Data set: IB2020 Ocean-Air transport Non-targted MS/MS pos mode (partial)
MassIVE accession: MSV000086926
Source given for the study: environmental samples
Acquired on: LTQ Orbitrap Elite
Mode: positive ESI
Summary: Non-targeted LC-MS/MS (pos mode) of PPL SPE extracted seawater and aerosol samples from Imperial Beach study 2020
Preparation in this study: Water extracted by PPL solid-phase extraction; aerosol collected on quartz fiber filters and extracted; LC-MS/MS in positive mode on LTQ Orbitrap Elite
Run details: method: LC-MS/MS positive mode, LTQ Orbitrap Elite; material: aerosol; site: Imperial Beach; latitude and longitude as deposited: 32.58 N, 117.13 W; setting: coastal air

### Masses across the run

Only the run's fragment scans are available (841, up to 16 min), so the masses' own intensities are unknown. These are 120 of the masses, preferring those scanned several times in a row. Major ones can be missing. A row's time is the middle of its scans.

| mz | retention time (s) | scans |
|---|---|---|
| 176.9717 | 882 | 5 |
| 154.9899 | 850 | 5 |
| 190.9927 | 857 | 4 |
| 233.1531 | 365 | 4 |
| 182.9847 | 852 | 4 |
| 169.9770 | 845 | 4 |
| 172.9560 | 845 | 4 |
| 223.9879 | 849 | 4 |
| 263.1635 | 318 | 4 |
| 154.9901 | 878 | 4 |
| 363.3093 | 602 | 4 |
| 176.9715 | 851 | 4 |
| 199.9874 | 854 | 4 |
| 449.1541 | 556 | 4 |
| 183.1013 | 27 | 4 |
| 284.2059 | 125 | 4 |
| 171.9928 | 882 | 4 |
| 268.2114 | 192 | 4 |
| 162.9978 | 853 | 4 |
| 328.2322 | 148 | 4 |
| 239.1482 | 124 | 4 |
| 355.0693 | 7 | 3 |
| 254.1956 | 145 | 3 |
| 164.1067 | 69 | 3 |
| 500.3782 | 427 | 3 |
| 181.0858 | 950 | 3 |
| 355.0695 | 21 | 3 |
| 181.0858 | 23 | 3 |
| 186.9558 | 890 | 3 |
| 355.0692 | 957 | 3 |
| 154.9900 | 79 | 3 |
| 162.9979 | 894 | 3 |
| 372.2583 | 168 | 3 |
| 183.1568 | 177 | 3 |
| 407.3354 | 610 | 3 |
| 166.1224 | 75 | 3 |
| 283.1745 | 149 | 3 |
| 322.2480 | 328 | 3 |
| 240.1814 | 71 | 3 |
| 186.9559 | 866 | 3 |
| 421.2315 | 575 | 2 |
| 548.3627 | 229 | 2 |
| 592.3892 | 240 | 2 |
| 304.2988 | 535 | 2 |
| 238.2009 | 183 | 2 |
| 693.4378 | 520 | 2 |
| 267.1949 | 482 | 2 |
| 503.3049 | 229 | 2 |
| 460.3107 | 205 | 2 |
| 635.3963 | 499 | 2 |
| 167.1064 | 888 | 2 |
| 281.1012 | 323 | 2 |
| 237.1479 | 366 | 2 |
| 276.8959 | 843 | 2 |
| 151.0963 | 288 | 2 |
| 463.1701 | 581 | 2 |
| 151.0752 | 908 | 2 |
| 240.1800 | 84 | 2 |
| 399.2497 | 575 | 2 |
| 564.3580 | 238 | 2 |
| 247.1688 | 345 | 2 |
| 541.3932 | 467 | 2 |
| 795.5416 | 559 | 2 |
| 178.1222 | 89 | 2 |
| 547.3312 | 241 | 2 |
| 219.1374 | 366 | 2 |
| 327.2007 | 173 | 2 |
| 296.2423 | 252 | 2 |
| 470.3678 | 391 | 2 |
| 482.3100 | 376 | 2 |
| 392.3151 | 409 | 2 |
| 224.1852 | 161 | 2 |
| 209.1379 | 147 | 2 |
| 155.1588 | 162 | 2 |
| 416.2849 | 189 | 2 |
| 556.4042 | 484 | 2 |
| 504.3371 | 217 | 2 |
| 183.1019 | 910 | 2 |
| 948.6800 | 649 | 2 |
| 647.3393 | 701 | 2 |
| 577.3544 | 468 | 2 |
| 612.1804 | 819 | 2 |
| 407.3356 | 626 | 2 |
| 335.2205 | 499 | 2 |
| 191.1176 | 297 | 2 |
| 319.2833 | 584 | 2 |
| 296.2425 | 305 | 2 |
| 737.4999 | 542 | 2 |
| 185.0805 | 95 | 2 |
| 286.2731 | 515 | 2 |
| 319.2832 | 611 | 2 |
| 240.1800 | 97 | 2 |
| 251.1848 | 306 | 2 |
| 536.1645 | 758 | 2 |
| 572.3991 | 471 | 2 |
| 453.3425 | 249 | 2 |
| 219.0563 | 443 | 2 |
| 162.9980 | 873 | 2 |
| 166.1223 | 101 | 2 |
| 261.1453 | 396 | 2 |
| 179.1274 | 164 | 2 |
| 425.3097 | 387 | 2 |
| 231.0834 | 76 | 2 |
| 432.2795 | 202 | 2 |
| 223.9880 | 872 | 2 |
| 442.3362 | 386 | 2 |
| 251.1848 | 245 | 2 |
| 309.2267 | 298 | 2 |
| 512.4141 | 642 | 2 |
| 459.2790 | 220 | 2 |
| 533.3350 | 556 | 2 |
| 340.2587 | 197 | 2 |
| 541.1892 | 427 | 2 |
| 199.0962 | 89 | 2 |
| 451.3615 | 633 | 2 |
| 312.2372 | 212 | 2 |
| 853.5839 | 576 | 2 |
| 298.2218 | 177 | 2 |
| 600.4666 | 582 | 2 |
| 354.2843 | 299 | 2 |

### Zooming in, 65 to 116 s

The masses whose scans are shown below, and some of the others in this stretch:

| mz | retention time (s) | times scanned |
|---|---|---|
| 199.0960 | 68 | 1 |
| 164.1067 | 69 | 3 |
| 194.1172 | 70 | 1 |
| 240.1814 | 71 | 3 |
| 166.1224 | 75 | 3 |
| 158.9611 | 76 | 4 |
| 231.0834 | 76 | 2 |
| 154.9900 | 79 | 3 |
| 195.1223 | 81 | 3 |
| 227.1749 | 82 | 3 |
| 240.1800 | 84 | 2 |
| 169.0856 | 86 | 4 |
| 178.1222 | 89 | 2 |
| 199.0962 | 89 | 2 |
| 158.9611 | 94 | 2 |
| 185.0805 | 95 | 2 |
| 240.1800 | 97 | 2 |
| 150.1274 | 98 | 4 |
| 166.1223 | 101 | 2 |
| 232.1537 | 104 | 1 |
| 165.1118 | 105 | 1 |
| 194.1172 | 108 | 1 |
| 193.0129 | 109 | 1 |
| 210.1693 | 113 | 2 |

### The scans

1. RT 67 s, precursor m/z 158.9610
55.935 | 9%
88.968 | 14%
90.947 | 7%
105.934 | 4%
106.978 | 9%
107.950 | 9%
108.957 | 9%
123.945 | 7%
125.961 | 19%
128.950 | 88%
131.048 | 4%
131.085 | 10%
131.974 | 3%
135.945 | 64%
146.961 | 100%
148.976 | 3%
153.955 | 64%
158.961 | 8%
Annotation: Likely inorganic or metal-containing ion.

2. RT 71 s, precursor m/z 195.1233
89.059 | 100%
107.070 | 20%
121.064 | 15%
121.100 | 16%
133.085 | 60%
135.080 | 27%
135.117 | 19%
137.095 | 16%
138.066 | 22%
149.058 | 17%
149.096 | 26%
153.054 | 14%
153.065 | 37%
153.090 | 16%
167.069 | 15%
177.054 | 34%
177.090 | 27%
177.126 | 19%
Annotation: By mass alone: 149.096 C10H13O+, 138.066 C6H8N3O+, 135.117 C10H15+, 135.080 C9H11O+, 133.085 C6H13O3+, 107.070 C4H11O3+, 89.059 C4H9O2+. Often a marker: 133.085 (polyethylene glycol unit), 89.059 (polyethylene glycol unit); isomers are possible.

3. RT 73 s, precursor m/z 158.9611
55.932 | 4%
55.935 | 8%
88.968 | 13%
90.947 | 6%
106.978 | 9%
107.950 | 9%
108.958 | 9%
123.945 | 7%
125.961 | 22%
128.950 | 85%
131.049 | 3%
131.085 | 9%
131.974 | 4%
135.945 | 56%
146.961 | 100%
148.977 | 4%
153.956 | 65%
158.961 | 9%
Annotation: Likely inorganic or metal-containing ion.

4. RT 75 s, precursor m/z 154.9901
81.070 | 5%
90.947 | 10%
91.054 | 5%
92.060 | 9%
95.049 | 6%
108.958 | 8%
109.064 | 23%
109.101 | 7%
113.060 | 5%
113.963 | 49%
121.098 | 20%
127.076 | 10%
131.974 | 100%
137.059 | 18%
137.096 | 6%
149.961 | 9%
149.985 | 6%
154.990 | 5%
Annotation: Probably not a sample metabolite as such: iron adduct ion, FeC4H7N2O+.

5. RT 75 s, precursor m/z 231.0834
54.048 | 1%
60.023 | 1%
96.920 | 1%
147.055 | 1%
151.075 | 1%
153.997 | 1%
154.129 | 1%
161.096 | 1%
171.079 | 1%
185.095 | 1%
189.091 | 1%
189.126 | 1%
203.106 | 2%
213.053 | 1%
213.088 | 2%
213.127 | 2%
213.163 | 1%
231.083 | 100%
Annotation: Ion formula C8H16NaO6+; adduct and structure open. Another ion of the same compound would help confirm this.

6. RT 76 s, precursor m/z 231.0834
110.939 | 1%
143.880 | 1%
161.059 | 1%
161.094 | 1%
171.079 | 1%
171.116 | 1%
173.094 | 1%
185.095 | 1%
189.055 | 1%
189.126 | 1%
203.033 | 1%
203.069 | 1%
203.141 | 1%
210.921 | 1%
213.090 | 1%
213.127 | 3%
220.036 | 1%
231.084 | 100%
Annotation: Ion formula C8H16NaO6+; adduct and structure open. Another ion of the same compound would help confirm this.

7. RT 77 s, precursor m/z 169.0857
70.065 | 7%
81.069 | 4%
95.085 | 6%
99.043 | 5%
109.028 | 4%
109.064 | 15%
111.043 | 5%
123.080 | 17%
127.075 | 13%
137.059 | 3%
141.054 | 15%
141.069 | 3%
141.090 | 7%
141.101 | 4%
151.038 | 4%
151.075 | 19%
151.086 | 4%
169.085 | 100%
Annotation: Precursor loses H2O to 151.075, C2H4 to 141.054, CH2O2 to 123.080, C2H4O2 to 109.064. By mass alone: 151.075 C9H11O2+, 141.090 C8H13O2+, 141.069 C11H9+, 141.054 C7H9O3+, 127.075 C7H11O2+, 123.080 C8H11O+, 109.064 C7H9O+, 109.028 C6H5O2+, 99.043 C5H7O2+, 95.085 C7H11+, 81.069 C6H9+.

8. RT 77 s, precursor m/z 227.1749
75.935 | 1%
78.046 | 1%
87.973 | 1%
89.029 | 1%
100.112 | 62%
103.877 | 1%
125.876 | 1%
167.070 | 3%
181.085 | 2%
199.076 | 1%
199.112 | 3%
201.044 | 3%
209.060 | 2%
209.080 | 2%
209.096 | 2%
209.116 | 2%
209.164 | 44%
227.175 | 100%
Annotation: [M+H]+ of C12H22N2O2; best candidate, uncertain: 1,8-diazacyclotetradecane-2,7-dione, O=C1CCCCC(=O)NCCCCCCN1. A better scan would help confirm this.
Fragment ions: 227.175 C12H23N2O2+ precursor; 209.164 C12H21N2O+; 100.112 C6H14N+
Ranked candidates for C12H22N2O2 [M+H]+: 1,8-diazacyclotetradecane-2,7-dione, O=C1CCCCC(=O)NCCCCCCN1 0.59; none of these 0.41

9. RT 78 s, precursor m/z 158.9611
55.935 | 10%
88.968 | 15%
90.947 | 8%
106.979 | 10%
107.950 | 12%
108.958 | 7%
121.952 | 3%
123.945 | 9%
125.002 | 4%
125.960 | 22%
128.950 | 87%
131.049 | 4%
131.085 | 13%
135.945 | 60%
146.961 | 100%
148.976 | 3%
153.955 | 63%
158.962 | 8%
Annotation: Likely inorganic or metal-containing ion.

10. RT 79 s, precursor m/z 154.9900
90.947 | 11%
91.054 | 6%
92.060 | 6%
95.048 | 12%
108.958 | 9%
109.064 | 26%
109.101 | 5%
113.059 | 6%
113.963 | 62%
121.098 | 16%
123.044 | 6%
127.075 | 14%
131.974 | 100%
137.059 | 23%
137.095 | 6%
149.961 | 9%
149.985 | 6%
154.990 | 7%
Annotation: Likely inorganic or metal-containing ion.

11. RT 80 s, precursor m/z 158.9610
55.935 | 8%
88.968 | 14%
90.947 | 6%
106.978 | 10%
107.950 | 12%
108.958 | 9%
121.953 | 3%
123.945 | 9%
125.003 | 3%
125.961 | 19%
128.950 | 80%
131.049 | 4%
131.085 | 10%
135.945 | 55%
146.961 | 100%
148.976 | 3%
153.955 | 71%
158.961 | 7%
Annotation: Likely inorganic or metal-containing ion.

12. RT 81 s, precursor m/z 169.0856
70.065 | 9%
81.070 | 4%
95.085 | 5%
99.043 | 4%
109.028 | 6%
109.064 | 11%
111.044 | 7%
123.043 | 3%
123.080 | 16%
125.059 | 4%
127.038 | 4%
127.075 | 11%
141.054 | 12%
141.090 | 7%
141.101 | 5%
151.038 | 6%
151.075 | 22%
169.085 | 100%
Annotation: Precursor loses H2O to 151.075, C2H4 to 141.054, CH2O2 to 123.080, C2H4O2 to 109.064. By mass alone: 151.075 C9H11O2+, 141.090 C8H13O2+, 141.054 C7H9O3+, 127.075 C7H11O2+, 127.038 C6H7O3+, 125.059 C7H9O2+, 123.080 C8H11O+, 123.043 C7H7O2+, 111.044 C6H7O2+, 109.064 C7H9O+, 109.028 C6H5O2+, 99.043 C5H7O2+, 95.085 C7H11+, 81.070 C6H9+.

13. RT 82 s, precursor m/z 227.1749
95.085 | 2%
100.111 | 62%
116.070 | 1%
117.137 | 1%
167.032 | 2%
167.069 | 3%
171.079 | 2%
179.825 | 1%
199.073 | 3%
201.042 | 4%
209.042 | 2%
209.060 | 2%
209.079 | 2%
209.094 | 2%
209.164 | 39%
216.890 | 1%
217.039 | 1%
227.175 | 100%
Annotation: Ion C12H23N2O2+, likely [M+H]+ of C12H22N2O2; structure open. A better scan would help confirm this.
Fragment ions: 227.175 C12H23N2O2+ precursor; 209.164 C12H21N2O+; 100.111 C6H14N+

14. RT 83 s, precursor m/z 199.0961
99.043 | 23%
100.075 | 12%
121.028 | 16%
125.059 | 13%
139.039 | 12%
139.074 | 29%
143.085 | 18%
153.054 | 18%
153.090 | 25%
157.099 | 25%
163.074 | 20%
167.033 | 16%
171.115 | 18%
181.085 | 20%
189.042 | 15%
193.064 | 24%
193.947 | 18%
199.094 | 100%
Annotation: Ion formula C10H15O4+; adduct and structure open.

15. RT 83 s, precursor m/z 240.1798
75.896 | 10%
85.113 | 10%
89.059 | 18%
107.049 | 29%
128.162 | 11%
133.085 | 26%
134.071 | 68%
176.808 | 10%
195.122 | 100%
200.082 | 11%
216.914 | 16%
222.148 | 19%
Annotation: Ion formula C10H26NO5+; adduct and structure open. A better scan would help confirm this.

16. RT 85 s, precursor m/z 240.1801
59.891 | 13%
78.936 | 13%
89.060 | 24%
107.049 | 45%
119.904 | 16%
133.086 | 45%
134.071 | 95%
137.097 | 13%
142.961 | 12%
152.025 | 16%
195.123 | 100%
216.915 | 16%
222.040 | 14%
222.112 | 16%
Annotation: Ion formula C10H26NO5+; adduct and structure open. A better scan would help confirm this.

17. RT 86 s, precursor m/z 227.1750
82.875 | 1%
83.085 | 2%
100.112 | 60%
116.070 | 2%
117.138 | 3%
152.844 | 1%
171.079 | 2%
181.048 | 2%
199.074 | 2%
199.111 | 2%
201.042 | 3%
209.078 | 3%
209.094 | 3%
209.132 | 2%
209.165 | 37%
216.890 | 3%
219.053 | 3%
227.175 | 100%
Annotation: Ion C12H23N2O2+, likely [M+H]+ of C12H22N2O2; structure open. A better scan would help confirm this.
Fragment ions: 227.175 C12H23N2O2+ precursor; 209.165 C12H21N2O+; 117.138 C6H17N2+; 100.112 C6H14N+

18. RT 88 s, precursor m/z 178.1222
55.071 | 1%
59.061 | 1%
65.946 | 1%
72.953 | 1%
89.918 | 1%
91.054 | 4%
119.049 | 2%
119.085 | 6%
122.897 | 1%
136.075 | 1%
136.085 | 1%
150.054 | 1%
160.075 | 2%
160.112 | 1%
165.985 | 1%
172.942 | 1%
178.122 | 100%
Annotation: Ion formula C11H16NO+; adduct and structure open. A better scan would help confirm this.
Fragment ions: 178.122 C11H16NO+ precursor; 160.112 C11H14N+; 136.075 C8H10NO+; 119.085 C9H11+; 119.049 C8H7O+; 91.054 C7H7+

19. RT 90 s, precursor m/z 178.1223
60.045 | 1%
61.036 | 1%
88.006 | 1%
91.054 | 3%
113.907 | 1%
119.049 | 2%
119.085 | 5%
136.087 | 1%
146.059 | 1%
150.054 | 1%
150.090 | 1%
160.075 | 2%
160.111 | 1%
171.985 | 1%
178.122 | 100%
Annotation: Ion C11H16NO+, likely [M+H]+ of C11H15NO; structure open.
Fragment ions: 178.122 C11H16NO+ precursor; 160.111 C11H14N+; 150.090 C9H12NO+; 119.085 C9H11+; 119.049 C8H7O+; 91.054 C7H7+; 60.045 C2H6NO+
Ranked candidates for C11H15NO [M+H]+: CC(=O)NC(C)Cc1ccccc1 0.10; Mephedrone, CNC(C)C(=O)c1ccc(C)cc1 0.04; none of these 0.86

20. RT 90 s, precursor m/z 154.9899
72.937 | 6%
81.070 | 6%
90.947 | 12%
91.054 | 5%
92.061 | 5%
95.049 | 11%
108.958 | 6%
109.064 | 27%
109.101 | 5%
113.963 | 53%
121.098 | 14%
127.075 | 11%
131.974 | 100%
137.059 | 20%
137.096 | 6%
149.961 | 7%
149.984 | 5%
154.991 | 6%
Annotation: Likely inorganic or metal-containing ion.

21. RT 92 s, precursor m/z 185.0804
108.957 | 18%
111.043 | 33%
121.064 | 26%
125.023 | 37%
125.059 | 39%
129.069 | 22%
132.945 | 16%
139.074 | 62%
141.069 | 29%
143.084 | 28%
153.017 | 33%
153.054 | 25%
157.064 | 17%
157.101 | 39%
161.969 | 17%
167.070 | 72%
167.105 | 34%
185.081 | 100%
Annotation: Ion formula C9H13O4+; adduct and structure open. A better scan would help confirm this.

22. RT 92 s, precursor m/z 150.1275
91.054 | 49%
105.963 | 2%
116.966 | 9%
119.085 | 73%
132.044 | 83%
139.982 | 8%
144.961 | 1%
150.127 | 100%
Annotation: Ion formula C10H16N+; adduct and structure open. Class: Benzene and substituted derivatives.
Fragment ions: 150.127 C10H16N+ precursor; 119.085 C9H11+; 91.054 C7H7+

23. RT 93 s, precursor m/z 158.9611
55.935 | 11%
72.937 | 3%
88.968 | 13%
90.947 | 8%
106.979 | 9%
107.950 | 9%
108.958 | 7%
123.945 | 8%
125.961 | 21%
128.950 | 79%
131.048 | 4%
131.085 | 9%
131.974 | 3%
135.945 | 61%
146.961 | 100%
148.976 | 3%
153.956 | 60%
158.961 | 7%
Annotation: Likely inorganic or metal-containing ion.

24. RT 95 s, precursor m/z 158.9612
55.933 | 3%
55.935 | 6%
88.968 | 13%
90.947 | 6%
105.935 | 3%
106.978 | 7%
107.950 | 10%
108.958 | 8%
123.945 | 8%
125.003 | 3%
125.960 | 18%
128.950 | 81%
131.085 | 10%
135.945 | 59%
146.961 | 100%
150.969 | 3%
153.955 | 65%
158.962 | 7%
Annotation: Likely inorganic or metal-containing ion.

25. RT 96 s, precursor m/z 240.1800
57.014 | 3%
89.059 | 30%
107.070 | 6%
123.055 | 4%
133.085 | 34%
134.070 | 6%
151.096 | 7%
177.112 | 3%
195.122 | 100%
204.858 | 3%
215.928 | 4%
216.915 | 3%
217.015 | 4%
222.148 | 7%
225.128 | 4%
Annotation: [M+NH4]+ of C10H22O5, probably 3,6,9,12-Tetraoxatetradecan-1-ol, CCOCCOCCOCCOCCO. Class: Organooxygen compounds.
Fragment ions: 195.122 C8H19O5+; 151.096 C6H15O4+ from *OCCOCCOCCO; 107.070 C4H11O3+ from *OCCOCCO; 89.059 C4H9O2+
Ranked candidates for C10H22O5 [M+NH4]+: 3,6,9,12-Tetraoxatetradecan-1-ol, CCOCCOCCOCCOCCO 0.71; none of these 0.29

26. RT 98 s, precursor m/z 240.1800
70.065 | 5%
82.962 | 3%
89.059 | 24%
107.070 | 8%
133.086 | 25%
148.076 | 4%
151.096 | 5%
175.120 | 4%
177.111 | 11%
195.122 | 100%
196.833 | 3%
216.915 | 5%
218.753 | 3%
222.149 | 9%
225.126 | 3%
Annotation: [M+NH4]+ of C10H22O5, probably 3,6,9,12-Tetraoxatetradecan-1-ol, CCOCCOCCOCCOCCO. Class: Organooxygen compounds.
Fragment ions: 195.122 C8H19O5+; 177.111 C8H17O4+; 151.096 C6H15O4+ from *OCCOCCOCCO; 107.070 C4H11O3+ from *OCCOCCO; 89.059 C4H9O2+
Ranked candidates for C10H22O5 [M+NH4]+: 3,6,9,12-Tetraoxatetradecan-1-ol, CCOCCOCCOCCOCCO 0.71; none of these 0.29

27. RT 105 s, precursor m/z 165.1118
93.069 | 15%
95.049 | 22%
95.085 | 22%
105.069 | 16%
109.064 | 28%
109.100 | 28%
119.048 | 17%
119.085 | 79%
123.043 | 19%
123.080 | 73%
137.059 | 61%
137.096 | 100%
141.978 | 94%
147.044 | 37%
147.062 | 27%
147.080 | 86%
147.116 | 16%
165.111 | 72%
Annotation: Ion formula C7H17O4+; adduct and structure open. A better scan would help confirm this.

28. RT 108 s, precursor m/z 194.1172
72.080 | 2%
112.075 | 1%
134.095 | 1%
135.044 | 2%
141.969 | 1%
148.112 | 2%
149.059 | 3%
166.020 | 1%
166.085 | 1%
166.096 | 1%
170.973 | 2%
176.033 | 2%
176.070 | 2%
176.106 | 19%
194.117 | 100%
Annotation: Ion C11H16NO2+, likely [M+H]+ of C11H15NO2; structure open.
Fragment ions: 194.117 C11H16NO2+ precursor; 176.106 C11H14NO+; 149.059 C9H9O2+; 148.112 C10H14N+; 135.044 C8H7O2+; 134.095 C9H12N+; 112.075 C6H10NO+; 72.080 C4H10N+

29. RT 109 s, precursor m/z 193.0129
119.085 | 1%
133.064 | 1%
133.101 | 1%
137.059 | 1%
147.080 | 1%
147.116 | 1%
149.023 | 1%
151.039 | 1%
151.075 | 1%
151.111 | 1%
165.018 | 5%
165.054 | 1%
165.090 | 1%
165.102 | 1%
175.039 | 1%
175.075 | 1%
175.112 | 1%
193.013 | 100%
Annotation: Tentative composition C9H5O5+. A better scan would help confirm this.

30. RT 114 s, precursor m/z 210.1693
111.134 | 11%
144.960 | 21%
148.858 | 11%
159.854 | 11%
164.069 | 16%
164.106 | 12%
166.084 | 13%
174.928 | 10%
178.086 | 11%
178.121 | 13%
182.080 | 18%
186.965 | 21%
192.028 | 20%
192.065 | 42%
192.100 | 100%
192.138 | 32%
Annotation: Tentative composition C9H24NO4+. Another ion of the same compound would help confirm this.

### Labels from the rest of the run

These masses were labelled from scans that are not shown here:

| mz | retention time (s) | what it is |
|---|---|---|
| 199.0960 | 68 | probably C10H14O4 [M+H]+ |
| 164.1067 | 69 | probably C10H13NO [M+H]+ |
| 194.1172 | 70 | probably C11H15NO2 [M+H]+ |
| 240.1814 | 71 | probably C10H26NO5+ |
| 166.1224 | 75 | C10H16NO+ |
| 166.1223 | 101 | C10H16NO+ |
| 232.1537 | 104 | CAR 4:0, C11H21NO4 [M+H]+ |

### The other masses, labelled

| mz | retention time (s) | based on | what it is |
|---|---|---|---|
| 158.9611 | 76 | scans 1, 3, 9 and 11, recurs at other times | probably an inorganic or metal-containing ion (perhaps background, or a peak's tail) |
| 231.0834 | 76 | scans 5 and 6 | probably C8H16NaO6+ |
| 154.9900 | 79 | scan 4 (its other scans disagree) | probably an iron adduct ion |
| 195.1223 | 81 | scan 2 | not assigned |
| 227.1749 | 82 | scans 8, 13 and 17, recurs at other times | tentatively 1,8-diazacyclotetradecane-2,7-dione, C12H22N2O2 [M+H]+, usually a lab contaminant (perhaps background, or a peak's tail) |
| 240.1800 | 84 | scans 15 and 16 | probably C10H26NO5+ |
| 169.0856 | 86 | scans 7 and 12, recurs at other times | not assigned (perhaps background, or a peak's tail) |
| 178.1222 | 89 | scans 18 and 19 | probably C11H15NO [M+H]+ |
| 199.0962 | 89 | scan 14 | probably C10H15O4+ |
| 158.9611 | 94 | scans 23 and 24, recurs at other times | probably an inorganic or metal-containing ion (perhaps background, or a peak's tail) |
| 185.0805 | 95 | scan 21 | probably C9H13O4+ |
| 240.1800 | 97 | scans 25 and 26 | likely 3,6,9,12-Tetraoxatetradecan-1-ol, C10H22O5 [M+NH4]+, usually a lab contaminant |
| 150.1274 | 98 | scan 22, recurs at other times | C10H16N+ (perhaps background, or a peak's tail) |
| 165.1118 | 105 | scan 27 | probably C7H17O4+ |
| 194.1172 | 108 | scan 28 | probably C11H15NO2 [M+H]+ |
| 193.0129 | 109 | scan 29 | tentatively C9H5O5+ |
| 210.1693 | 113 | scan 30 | tentatively C9H24NO4+ |